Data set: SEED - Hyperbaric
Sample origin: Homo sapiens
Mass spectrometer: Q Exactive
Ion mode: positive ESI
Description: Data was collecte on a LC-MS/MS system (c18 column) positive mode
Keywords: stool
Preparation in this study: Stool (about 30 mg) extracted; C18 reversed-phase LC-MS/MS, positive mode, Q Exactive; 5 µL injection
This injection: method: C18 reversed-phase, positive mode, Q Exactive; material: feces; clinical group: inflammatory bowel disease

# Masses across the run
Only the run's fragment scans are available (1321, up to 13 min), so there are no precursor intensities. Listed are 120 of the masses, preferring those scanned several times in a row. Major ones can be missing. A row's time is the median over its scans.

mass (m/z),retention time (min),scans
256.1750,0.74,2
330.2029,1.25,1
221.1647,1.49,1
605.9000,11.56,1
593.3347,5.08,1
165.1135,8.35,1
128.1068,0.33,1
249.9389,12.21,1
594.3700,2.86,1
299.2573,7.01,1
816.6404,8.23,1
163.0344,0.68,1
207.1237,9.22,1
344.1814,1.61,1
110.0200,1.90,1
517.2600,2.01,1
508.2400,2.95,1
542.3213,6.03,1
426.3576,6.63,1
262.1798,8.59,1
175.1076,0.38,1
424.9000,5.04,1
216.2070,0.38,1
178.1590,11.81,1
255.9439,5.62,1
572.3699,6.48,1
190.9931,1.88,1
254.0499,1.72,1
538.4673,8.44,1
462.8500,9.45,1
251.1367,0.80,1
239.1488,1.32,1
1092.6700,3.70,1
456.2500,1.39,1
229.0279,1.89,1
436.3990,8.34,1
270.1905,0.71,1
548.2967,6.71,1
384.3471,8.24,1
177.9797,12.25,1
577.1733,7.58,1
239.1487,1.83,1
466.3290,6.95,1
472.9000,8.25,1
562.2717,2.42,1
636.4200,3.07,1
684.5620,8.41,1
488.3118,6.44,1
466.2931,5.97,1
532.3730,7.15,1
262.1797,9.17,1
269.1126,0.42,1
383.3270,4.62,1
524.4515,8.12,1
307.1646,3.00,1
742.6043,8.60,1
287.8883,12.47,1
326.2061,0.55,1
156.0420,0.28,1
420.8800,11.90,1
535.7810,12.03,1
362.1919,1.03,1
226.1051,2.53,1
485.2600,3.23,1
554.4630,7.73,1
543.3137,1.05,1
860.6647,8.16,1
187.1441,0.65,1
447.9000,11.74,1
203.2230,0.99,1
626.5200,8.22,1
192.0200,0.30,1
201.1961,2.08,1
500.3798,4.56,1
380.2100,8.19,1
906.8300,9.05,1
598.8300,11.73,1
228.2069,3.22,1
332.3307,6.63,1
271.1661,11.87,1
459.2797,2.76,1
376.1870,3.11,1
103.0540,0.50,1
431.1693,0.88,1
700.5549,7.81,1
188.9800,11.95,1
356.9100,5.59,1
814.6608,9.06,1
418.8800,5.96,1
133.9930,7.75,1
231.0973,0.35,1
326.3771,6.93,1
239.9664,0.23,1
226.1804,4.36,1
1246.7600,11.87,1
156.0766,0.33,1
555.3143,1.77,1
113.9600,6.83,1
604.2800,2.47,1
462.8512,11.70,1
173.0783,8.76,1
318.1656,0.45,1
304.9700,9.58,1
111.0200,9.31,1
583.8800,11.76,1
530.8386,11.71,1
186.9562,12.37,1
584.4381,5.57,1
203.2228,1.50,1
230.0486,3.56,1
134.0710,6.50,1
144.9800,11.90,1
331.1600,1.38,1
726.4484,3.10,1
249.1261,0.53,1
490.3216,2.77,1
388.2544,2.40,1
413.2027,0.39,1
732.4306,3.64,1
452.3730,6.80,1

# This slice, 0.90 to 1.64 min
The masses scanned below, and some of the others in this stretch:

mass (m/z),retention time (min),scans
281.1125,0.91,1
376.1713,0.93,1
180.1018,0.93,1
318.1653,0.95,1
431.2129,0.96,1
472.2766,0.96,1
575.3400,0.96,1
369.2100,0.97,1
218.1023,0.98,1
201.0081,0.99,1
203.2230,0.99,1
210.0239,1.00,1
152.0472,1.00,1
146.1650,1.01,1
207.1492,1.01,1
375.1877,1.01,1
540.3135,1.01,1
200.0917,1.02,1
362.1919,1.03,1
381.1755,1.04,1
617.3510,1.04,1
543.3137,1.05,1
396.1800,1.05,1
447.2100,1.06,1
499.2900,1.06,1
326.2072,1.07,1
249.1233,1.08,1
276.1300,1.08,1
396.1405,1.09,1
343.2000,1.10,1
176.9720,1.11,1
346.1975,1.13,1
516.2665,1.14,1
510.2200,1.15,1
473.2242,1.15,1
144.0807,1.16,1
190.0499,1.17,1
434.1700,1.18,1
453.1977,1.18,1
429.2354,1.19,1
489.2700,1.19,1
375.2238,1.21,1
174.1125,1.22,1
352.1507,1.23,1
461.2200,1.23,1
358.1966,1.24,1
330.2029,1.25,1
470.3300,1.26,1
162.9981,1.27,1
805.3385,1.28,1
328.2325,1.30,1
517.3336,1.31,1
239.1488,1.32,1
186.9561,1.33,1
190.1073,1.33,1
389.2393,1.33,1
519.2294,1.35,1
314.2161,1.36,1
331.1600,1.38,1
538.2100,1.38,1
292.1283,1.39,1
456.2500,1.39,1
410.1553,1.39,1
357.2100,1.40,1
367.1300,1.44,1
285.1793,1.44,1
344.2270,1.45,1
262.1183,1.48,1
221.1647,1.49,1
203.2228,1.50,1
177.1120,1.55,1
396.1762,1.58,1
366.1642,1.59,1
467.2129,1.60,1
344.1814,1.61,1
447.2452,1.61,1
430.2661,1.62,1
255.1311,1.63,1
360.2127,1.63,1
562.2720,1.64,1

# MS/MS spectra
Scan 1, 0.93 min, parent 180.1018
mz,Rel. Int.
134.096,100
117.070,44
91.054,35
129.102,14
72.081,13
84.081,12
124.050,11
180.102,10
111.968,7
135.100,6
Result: Likely Homophenylalanine, NC(CCc1ccccc1)C(=O)O (C10H13NO2, [M+H]+). Likely class: Carboxylic acids and derivatives.
Structure candidates for C10H13NO2 [M+H]+, most likely first:
Homophenylalanine, NC(CCc1ccccc1)C(=O)O (78%)
other (22%)
Annotated peaks:
m/z 180.102 C10H14NO2+ precursor
m/z 134.096 C9H12N+ (CH2O2 lost)
m/z 117.070 C9H9+ (CH5NO2 lost)
m/z 91.054 C7H7+ benzyl/tropylium
m/z 84.081 C5H10N+ (C5H4O2 lost)
m/z 72.081 C4H10N+

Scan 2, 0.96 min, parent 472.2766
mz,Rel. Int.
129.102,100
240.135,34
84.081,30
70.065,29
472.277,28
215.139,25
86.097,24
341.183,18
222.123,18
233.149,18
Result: Likely formula C21H37N5O7 ([M+H]+, ion C21H38N5O7+). Likely class: Polypeptides.
Annotated peaks:
m/z 472.277 C21H38N5O7+ precursor
m/z 341.183 C15H25N4O5+
m/z 240.135 C11H18N3O3+
m/z 233.149 C10H21N2O4+
m/z 222.123 C11H16N3O2+
m/z 215.139 C10H19N2O3+
m/z 129.102 C6H13N2O+
m/z 86.097 C5H12N+
m/z 84.081 C5H10N+
m/z 70.065 C4H8N+

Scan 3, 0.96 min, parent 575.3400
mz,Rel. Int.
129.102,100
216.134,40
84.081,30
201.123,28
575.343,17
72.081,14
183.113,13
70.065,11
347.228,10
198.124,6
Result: Tentative composition C25H47N6O9+.
Annotated peaks:
m/z 575.343 C25H47N6O9+ precursor
m/z 347.228 C15H31N4O5+
m/z 216.134 C9H18N3O3+
m/z 201.123 C9H17N2O3+
m/z 198.124 C9H16N3O2+
m/z 183.113 C9H15N2O2+
m/z 129.102 C6H13N2O+
m/z 84.081 C5H10N+
m/z 72.081 C4H10N+
m/z 70.065 C4H8N+

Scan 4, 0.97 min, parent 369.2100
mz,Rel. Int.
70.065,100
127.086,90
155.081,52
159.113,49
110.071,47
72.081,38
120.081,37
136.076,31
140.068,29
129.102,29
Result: By mass alone: 159.113 C7H15N2O2+, 155.081 C7H11N2O2+, 136.076 C8H10NO+, 129.102 C6H13N2O+, 127.086 C6H11N2O+, 120.081 C8H10N+, 110.071 C5H8N3+, 72.081 C4H10N+, 70.065 C4H8N+. Commonly read as 136.076 (tyrosine immonium), 120.081 (phenylalanine immonium), 110.071 (histidine immonium), though other structures fit.

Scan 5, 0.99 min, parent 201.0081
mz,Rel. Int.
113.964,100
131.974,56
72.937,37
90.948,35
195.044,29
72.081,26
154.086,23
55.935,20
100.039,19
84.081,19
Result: Likely inorganic or metal-containing ion.

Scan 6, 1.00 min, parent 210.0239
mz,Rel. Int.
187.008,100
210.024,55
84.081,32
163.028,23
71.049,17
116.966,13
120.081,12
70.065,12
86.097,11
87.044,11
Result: No confident match or formula.

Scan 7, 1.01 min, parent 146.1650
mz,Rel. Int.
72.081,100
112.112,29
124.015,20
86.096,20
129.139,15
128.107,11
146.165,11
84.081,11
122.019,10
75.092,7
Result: Tentative composition C7H20N3+. This spectrum alone may not be enough to confirm it.
Structure candidates for C7H19N3 [M+H]+, most likely first:
spermidine, NCCCCNCCCN (50%)
other (50%)
Annotated peaks:
m/z 146.165 C7H20N3+ precursor
m/z 129.139 C7H17N2+ (NH3 lost)
m/z 86.096 C5H12N+ (C2H8N2 lost)
m/z 75.092 C3H11N2+ (C4H9N lost)
m/z 72.081 C4H10N+ (C3H10N2 lost)

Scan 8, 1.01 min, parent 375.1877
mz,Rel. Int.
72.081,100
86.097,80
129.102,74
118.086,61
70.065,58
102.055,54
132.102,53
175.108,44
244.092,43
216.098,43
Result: Likely formula C15H26N4O7 ([M+H]+, ion C15H27N4O7+).
Structure candidates for C15H26N4O7 [M+H]+, most likely first:
CC(=O)NC(C)C(=O)NC(CO)C(=O)NCC(=O)NC(C(=O)O)C(C)C (in silico) (22%)
other (78%)
Annotated peaks:
m/z 244.092 C9H14N3O5+
m/z 216.098 C8H14N3O4+
m/z 175.108 C7H15N2O3+
m/z 132.102 C6H14NO2+
m/z 129.102 C6H13N2O+
m/z 118.086 C5H12NO2+
m/z 102.055 C4H8NO2+
m/z 86.097 C5H12N+
m/z 72.081 C4H10N+
m/z 70.065 C4H8N+

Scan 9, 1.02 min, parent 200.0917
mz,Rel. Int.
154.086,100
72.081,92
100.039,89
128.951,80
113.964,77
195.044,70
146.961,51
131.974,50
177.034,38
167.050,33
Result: Tentative composition C9H14NO4+. Much of the strong signal is not assigned to this ion.

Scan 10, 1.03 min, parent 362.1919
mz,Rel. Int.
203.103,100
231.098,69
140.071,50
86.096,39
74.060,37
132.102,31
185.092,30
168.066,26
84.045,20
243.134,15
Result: Likely formula C15H27N3O7 ([M+H]+, ion C15H28N3O7+). Likely class: Polypeptides.
Structure candidates for C15H27N3O7 [M+H]+, most likely first:
Thr-Glu-Leu, CC(C)CC(NC(=O)C(CCC(=O)O)NC(=O)C(N)C(C)O)C(=O)O (25%)
Thr-Glu-Ile, CCC(C)C(NC(=O)C(CCC(=O)O)NC(=O)C(N)C(C)O)C(=O)O (9%)
other (66%)
Annotated peaks:
m/z 243.134 C11H19N2O4+
m/z 231.098 C9H15N2O5+
m/z 203.103 C8H15N2O4+
m/z 185.092 C8H13N2O3+
m/z 168.066 C8H10NO3+
m/z 140.071 C7H10NO2+
m/z 132.102 C6H14NO2+
m/z 86.096 C5H12N+
m/z 84.045 C4H6NO+
m/z 74.060 C3H8NO+

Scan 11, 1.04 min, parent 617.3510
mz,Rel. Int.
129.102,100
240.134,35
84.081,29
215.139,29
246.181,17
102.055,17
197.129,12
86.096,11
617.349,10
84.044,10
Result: Tentative formulas, best first: C27H49N6O10+, score 0.21. By mass alone: 129.102 C6H13N2O+, 102.055 C4H8NO2+, 86.096 C5H12N+, 84.081 C5H10N+, 84.044 C4H6NO+. Commonly read as 84.081 (lysine or pipecolate immonium), though other structures fit.

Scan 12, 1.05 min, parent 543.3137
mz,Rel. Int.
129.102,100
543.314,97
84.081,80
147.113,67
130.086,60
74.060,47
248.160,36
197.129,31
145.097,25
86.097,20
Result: Likely formula C24H42N6O8 ([M+H]+, ion C24H43N6O8+).
Structure candidates for C24H42N6O8 [M+H]+, most likely first:
CC(C)CC(NC(=O)C1CCC(=O)N1)C(=O)NC(C)C(=O)NC(C(=O)NC(CCCCN)C(=O)O)C(C)O (in silico) (11%)
other (89%)
Annotated peaks:
m/z 543.314 C24H43N6O8+ precursor
m/z 248.160 C10H22N3O4+
m/z 197.129 C10H17N2O2+
m/z 147.113 C6H15N2O2+
m/z 145.097 C6H13N2O2+
m/z 130.086 C6H12NO2+
m/z 129.102 C6H13N2O+
m/z 86.097 C5H12N+
m/z 84.081 C5H10N+
m/z 74.060 C3H8NO+

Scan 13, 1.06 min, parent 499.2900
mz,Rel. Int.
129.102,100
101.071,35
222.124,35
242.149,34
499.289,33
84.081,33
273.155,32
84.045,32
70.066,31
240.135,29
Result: By mass alone: 129.102 C6H13N2O+, 101.071 C4H9N2O+, 84.081 C5H10N+, 84.045 C4H6NO+, 70.066 C4H8N+. Commonly read as 84.081 (lysine or pipecolate immonium), 84.045 (glutamate or glutamine fragment), 70.066 (proline immonium), though other structures fit.

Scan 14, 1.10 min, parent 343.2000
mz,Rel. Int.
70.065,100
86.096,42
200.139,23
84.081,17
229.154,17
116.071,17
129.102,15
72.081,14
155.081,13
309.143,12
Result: By mass alone: 155.081 C7H11N2O2+, 129.102 C6H13N2O+, 116.071 C5H10NO2+, 86.096 C5H12N+, 84.081 C5H10N+, 72.081 C4H10N+, 70.065 C4H8N+. Commonly read as 86.096 (leucine or isoleucine immonium), 84.081 (lysine or pipecolate immonium), 70.065 (proline immonium), though other structures fit.

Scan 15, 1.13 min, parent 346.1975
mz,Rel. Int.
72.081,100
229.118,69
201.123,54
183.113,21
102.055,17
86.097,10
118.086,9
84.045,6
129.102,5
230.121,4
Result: Likely formula C15H27N3O6 ([M+H]+, ion C15H28N3O6+).
Structure candidates for C15H27N3O6 [M+H]+, most likely first:
Val-Glu-Val, CC(C)C(N)C(=O)NC(CCC(=O)O)C(=O)NC(C(=O)O)C(C)C (28%)
Glu-Val-Val, CC(C)C(NC(=O)C(NC(=O)C(N)CCC(=O)O)C(C)C)C(=O)O (10%)
other (62%)
Annotated peaks:
m/z 229.118 C10H17N2O4+
m/z 201.123 C9H17N2O3+
m/z 183.113 C9H15N2O2+
m/z 129.102 C6H13N2O+
m/z 118.086 C5H12NO2+
m/z 102.055 C4H8NO2+
m/z 86.097 C5H12N+
m/z 84.045 C4H6NO+
m/z 72.081 C4H10N+

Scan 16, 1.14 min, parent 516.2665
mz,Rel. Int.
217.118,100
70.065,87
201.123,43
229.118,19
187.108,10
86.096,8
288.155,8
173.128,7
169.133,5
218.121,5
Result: Tentatively CC(C)CC(N)C(=O)NC(CC(=O)O)C(=O)NC(C)C(=O)N1CCCC1C(=O)NC(C(=O)O)C(C)O or a related isomer (C22H37N5O9, [M+H]+). Likely class: Polypeptides.
Annotated peaks:
m/z 288.155 C12H22N3O5+
m/z 229.118 C10H17N2O4+
m/z 217.118 C9H17N2O4+
m/z 201.123 C9H17N2O3+
m/z 187.108 C8H15N2O3+
m/z 173.128 C8H17N2O2+
m/z 169.133 C9H17N2O+
m/z 86.096 C5H12N+
m/z 70.065 C4H8N+

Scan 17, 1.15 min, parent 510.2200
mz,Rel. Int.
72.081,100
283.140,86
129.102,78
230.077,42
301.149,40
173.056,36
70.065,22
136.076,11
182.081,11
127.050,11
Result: Tentative composition C22H32N5O9+.
Annotated peaks:
m/z 283.140 C12H19N4O4+
m/z 230.077 C8H12N3O5+
m/z 182.081 C9H12NO3+
m/z 173.056 C6H9N2O4+
m/z 136.076 C8H10NO+
m/z 129.102 C6H13N2O+
m/z 127.050 C5H7N2O2+
m/z 72.081 C4H10N+
m/z 70.065 C4H8N+

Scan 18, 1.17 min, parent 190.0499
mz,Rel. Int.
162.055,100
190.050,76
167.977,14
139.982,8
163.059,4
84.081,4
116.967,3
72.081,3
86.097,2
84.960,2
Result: Likely Kynurenic acid, O=C(O)c1cc(=O)c2ccccc2[nH]1 (C10H7NO3, [M+H]+). Likely class: Quinolines and derivatives.
Structure candidates for C10H7NO3 [M+H]+, most likely first:
Kynurenic acid, O=C(O)c1cc(=O)c2ccccc2[nH]1 (77%)
other (23%)
Annotated peaks:
m/z 190.050 C10H8NO3+ precursor
m/z 162.055 C9H8NO2+ (CO lost)

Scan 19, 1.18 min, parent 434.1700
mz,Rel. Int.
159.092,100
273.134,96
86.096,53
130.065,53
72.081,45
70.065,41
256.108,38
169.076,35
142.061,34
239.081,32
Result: Tentative formulas, best first: C16H28N5O7S+, score 0.33. By mass alone: 159.092 C10H11N2+, 142.061 C5H8N3O2+, 130.065 C9H8N+, 86.096 C5H12N+, 72.081 C4H10N+, 70.065 C4H8N+. Commonly read as 159.092 (tryptophan immonium), 130.065 (indole methylene), 86.096 (leucine or isoleucine immonium), though other structures fit.

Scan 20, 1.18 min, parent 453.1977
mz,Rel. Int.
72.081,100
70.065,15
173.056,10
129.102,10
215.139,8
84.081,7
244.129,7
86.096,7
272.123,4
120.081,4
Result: Tentative formulas, best first: C20H29N4O8+, score 0.44. By mass alone: 173.056 C6H9N2O4+, 129.102 C6H13N2O+, 86.096 C5H12N+, 84.081 C5H10N+, 72.081 C4H10N+, 70.065 C4H8N+. Commonly read as 70.065 (proline immonium), though other structures fit.

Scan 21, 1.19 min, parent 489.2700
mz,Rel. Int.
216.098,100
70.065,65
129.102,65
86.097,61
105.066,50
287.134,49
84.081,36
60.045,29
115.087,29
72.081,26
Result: By mass alone: 129.102 C6H13N2O+, 115.087 C5H11N2O+, 105.066 C3H9N2O2+, 86.097 C5H12N+, 84.081 C5H10N+, 72.081 C4H10N+, 70.065 C4H8N+, 60.045 C2H6NO+. Commonly read as 86.097 (leucine or isoleucine immonium), 84.081 (lysine or pipecolate immonium), 70.065 (proline immonium), though other structures fit.

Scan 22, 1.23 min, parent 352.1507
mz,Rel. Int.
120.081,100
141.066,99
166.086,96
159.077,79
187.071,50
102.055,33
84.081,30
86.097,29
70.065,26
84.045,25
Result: Tentatively Gly-Glu-Phe, NCC(=O)NC(CCC(=O)O)C(=O)NC(Cc1ccccc1)C(=O)O or a related isomer (C16H21N3O6, [M+H]+). Likely class: Carboxylic acids and derivatives.
Annotated peaks:
m/z 187.071 C7H11N2O4+
m/z 166.086 C9H12NO2+
m/z 159.077 C6H11N2O3+
m/z 141.066 C6H9N2O2+
m/z 120.081 C8H10N+
m/z 102.055 C4H8NO2+
m/z 86.097 C5H12N+
m/z 84.081 C5H10N+
m/z 84.045 C4H6NO+
m/z 70.065 C4H8N+

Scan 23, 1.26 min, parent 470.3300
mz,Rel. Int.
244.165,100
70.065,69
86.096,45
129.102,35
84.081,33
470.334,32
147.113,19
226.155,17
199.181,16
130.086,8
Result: By mass alone: 147.113 C6H15N2O2+, 130.086 C6H12NO2+, 129.102 C6H13N2O+, 86.096 C5H12N+, 84.081 C5H10N+, 70.065 C4H8N+. Commonly read as 86.096 (leucine or isoleucine immonium), 84.081 (lysine or pipecolate immonium), 70.065 (proline immonium), though other structures fit.

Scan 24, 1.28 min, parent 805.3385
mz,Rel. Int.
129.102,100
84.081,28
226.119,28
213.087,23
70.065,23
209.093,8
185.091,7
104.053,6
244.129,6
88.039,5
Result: Tentative composition C32H53N8O14S+.
Annotated peaks:
m/z 244.129 C10H18N3O4+
m/z 226.119 C10H16N3O3+
m/z 185.091 C8H13N2O3+
m/z 129.102 C6H13N2O+
m/z 104.053 C4H10NS+
m/z 88.039 C3H6NO2+
m/z 84.081 C5H10N+
m/z 70.065 C4H8N+

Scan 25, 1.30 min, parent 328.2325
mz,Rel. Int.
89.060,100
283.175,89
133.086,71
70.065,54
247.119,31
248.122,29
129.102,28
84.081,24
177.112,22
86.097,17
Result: Tentative composition C14H34NO7+. Likely class: Organooxygen compounds. This scan alone may not settle the call.
Annotated peaks:
m/z 283.175 C12H27O7+ (C2H7N lost)
m/z 177.112 C8H17O4+
m/z 133.086 C6H13O3+
m/z 89.060 C4H9O2+

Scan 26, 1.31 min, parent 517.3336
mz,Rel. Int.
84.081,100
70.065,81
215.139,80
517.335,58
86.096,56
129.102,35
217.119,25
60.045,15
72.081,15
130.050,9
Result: Likely formula C23H44N6O7 ([M+H]+, ion C23H45N6O7+).
Annotated peaks:
m/z 517.335 C23H45N6O7+ precursor
m/z 217.119 C9H17N2O4+
m/z 215.139 C10H19N2O3+
m/z 130.050 C5H8NO3+
m/z 129.102 C6H13N2O+
m/z 86.096 C5H12N+
m/z 84.081 C5H10N+
m/z 72.081 C4H10N+
m/z 70.065 C4H8N+
m/z 60.045 C2H6NO+

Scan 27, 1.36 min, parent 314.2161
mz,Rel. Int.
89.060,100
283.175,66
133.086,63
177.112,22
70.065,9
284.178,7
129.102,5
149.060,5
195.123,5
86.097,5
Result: Likely formula C13H28O7 ([M+NH4]+, ion C13H32NO7+).
Structure candidates for C13H28O7 [M+NH4]+, most likely first:
hexaethylene glycol monomethyl ether, COCCOCCOCCOCCOCCOCCO (46%)
other (54%)
Annotated peaks:
m/z 283.175 C12H27O7+ (CH5N lost)
m/z 195.123 C8H19O5+
m/z 149.060 C9H9O2+
m/z 133.086 C6H13O3+
m/z 89.060 C4H9O2+

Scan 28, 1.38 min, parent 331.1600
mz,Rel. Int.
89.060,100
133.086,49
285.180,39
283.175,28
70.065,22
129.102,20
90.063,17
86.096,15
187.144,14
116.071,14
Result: By mass alone: 133.086 C6H13O3+, 129.102 C6H13N2O+, 116.071 C5H10NO2+, 89.060 C4H9O2+, 86.096 C5H12N+, 70.065 C4H8N+. Commonly read as 133.086 (polyethylene glycol unit), 89.060 (polyethylene glycol unit), 86.096 (leucine or isoleucine immonium), though other structures fit.

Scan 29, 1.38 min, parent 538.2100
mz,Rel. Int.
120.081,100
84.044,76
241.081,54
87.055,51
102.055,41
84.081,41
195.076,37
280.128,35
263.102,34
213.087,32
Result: By mass alone: 120.081 C8H10N+, 102.055 C4H8NO2+, 87.055 C3H7N2O+, 84.081 C5H10N+, 84.044 C4H6NO+. Commonly read as 120.081 (phenylalanine immonium), 84.081 (lysine or pipecolate immonium), 84.044 (glutamate or glutamine fragment), though other structures fit.

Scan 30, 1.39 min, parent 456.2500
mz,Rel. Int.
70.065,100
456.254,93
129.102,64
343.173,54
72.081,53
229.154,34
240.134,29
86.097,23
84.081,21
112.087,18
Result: By mass alone: 129.102 C6H13N2O+, 112.087 C5H10N3+, 86.097 C5H12N+, 84.081 C5H10N+, 72.081 C4H10N+, 70.065 C4H8N+. Commonly read as 86.097 (leucine or isoleucine immonium), 84.081 (lysine or pipecolate immonium), 70.065 (proline immonium), though other structures fit.

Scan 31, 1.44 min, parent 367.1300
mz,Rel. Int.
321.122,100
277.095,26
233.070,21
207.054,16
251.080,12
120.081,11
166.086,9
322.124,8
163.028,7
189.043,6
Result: By mass alone: 166.086 C9H12NO2+, 120.081 C8H10N+.

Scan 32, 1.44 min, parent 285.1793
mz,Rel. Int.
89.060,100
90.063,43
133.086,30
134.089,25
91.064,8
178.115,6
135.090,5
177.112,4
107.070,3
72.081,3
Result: By mass alone: 133.086 C6H13O3+, 89.060 C4H9O2+. Commonly read as 133.086 (polyethylene glycol unit), 89.060 (polyethylene glycol unit), though other structures fit.

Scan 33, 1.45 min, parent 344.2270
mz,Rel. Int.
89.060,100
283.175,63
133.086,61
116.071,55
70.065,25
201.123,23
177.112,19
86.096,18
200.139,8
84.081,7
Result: Tentative composition C14H34NO8+.
Annotated peaks:
m/z 283.175 C12H27O7+ (C2H7NO lost)
m/z 177.112 C8H17O4+
m/z 133.086 C6H13O3+
m/z 89.060 C4H9O2+

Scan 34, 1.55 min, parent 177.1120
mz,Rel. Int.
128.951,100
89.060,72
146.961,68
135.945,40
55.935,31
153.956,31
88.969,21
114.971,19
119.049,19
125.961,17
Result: Tentative composition C8H17O4+. May be an in-source fragment. Much of the strong signal is not assigned to this ion.

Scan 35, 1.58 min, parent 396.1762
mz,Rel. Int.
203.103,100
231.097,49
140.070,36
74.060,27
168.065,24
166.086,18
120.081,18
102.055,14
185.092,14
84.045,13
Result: Tentatively Thr-Glu-Phe, CC(O)C(N)C(=O)NC(CCC(=O)O)C(=O)NC(Cc1ccccc1)C(=O)O or a related isomer (C18H25N3O7, [M+H]+). Likely class: Carboxylic acids and derivatives.
Annotated peaks:
m/z 231.097 C9H15N2O5+
m/z 203.103 C8H15N2O4+
m/z 185.092 C8H13N2O3+
m/z 168.065 C8H10NO3+
m/z 166.086 C9H12NO2+
m/z 140.070 C7H10NO2+
m/z 120.081 C8H10N+
m/z 102.055 C4H8NO2+
m/z 84.045 C4H6NO+
m/z 74.060 C3H8NO+

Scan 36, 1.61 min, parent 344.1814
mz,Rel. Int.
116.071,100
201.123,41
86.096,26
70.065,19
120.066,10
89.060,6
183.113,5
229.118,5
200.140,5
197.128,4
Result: Tentatively Asp-Ile-Pro, CCC(C)C(NC(=O)C(N)CC(=O)O)C(=O)N1CCCC1C(=O)O or a related isomer (C15H25N3O6, [M+H]+). Likely class: Carboxylic acids and derivatives.
Annotated peaks:
m/z 229.118 C10H17N2O4+
m/z 201.123 C9H17N2O3+
m/z 200.140 C9H18N3O2+
m/z 197.128 C10H17N2O2+
m/z 183.113 C9H15N2O2+
m/z 120.066 C4H10NO3+
m/z 116.071 C5H10NO2+
m/z 89.060 C4H9O2+
m/z 86.096 C5H12N+
m/z 70.065 C4H8N+

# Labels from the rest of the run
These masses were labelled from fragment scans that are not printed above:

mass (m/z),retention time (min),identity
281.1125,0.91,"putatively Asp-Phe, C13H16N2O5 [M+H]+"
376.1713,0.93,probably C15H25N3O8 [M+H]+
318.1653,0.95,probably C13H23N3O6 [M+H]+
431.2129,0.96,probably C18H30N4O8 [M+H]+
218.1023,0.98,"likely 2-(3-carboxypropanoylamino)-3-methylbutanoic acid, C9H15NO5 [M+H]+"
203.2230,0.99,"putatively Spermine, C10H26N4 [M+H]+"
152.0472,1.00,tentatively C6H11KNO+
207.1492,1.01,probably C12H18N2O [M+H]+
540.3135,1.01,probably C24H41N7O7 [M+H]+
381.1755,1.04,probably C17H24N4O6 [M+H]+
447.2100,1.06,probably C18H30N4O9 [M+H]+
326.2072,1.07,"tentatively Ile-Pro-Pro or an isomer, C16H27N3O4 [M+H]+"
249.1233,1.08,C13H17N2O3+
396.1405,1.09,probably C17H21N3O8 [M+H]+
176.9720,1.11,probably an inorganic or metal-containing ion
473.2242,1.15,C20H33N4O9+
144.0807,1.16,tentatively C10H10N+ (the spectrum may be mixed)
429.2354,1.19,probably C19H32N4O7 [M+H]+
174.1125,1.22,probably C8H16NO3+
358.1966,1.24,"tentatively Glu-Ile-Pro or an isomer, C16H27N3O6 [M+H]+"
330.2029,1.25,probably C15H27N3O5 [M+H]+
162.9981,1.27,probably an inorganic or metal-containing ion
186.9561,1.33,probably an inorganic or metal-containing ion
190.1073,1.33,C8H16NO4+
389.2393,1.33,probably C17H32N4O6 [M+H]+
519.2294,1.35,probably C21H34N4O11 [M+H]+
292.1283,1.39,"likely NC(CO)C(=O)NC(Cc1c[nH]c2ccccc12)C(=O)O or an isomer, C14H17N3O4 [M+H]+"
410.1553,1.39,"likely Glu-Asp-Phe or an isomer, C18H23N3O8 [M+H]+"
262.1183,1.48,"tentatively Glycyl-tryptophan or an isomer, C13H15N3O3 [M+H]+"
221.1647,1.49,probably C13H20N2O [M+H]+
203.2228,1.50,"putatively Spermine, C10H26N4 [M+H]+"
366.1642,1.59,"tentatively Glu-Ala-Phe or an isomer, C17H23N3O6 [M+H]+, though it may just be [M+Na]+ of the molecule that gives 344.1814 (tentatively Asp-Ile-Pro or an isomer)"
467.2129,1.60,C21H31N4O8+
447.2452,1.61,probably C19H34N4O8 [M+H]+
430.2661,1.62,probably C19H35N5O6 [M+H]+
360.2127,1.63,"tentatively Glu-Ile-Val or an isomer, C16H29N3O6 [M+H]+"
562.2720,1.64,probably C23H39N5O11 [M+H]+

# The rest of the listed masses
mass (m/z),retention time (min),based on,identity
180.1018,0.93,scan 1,"likely Homophenylalanine, C10H13NO2 [M+H]+"
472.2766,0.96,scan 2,probably C21H37N5O7 [M+H]+
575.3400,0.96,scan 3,tentatively C25H47N6O9+
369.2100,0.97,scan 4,not assigned
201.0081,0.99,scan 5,probably an inorganic or metal-containing ion
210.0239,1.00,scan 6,not assigned
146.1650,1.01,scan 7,tentatively C7H20N3+
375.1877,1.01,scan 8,probably C15H26N4O7 [M+H]+
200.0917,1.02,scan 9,tentatively C9H14NO4+ (the spectrum may be mixed)
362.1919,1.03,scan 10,probably C15H27N3O7 [M+H]+
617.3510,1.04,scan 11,not assigned
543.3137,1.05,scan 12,probably C24H42N6O8 [M+H]+
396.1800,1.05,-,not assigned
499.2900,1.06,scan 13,not assigned
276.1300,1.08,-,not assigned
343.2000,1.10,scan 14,not assigned
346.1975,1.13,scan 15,probably C15H27N3O6 [M+H]+
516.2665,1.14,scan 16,"tentatively CC(C)CC(N)C(=O)NC(CC(=O)O)C(=O)NC(C)C(=O)N1CCCC1C(=O)NC(C(=O)O)C(C)O or an isomer, C22H37N5O9 [M+H]+"
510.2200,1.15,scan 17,tentatively C22H32N5O9+
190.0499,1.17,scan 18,"likely Kynurenic acid, C10H7NO3 [M+H]+"
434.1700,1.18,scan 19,not assigned
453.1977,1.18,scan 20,not assigned
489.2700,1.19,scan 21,not assigned
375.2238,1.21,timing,probably [M+NH4]+ of the molecule that gives 358.1966 (tentatively Glu-Ile-Pro or an isomer)
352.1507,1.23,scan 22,"tentatively Gly-Glu-Phe or an isomer, C16H21N3O6 [M+H]+"
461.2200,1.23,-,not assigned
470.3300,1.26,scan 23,not assigned
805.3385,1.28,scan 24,tentatively C32H53N8O14S+
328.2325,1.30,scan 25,tentatively C14H34NO7+
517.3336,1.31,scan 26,probably C23H44N6O7 [M+H]+
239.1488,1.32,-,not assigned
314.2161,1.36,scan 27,probably C13H28O7 [M+NH4]+
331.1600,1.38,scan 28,not assigned
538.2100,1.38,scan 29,not assigned
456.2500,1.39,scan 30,not assigned
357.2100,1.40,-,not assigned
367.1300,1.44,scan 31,not assigned
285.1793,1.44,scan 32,not assigned
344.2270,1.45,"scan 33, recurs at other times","tentatively C14H34NO8+ (perhaps background, or a peak's tail)"
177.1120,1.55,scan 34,tentatively C8H17O4+ (the spectrum may be mixed)
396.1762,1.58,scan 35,"tentatively Thr-Glu-Phe or an isomer, C18H25N3O7 [M+H]+"
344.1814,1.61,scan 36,"tentatively Asp-Ile-Pro or an isomer, C15H25N3O6 [M+H]+"
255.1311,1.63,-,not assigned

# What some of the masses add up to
- At 1.24 min, 2 masses probably come from one molecule, tentatively Glu-Ile-Pro or an isomer (C16H27N3O6): 358.1966 [M+H]+ and 375.2238 [M+NH4]+.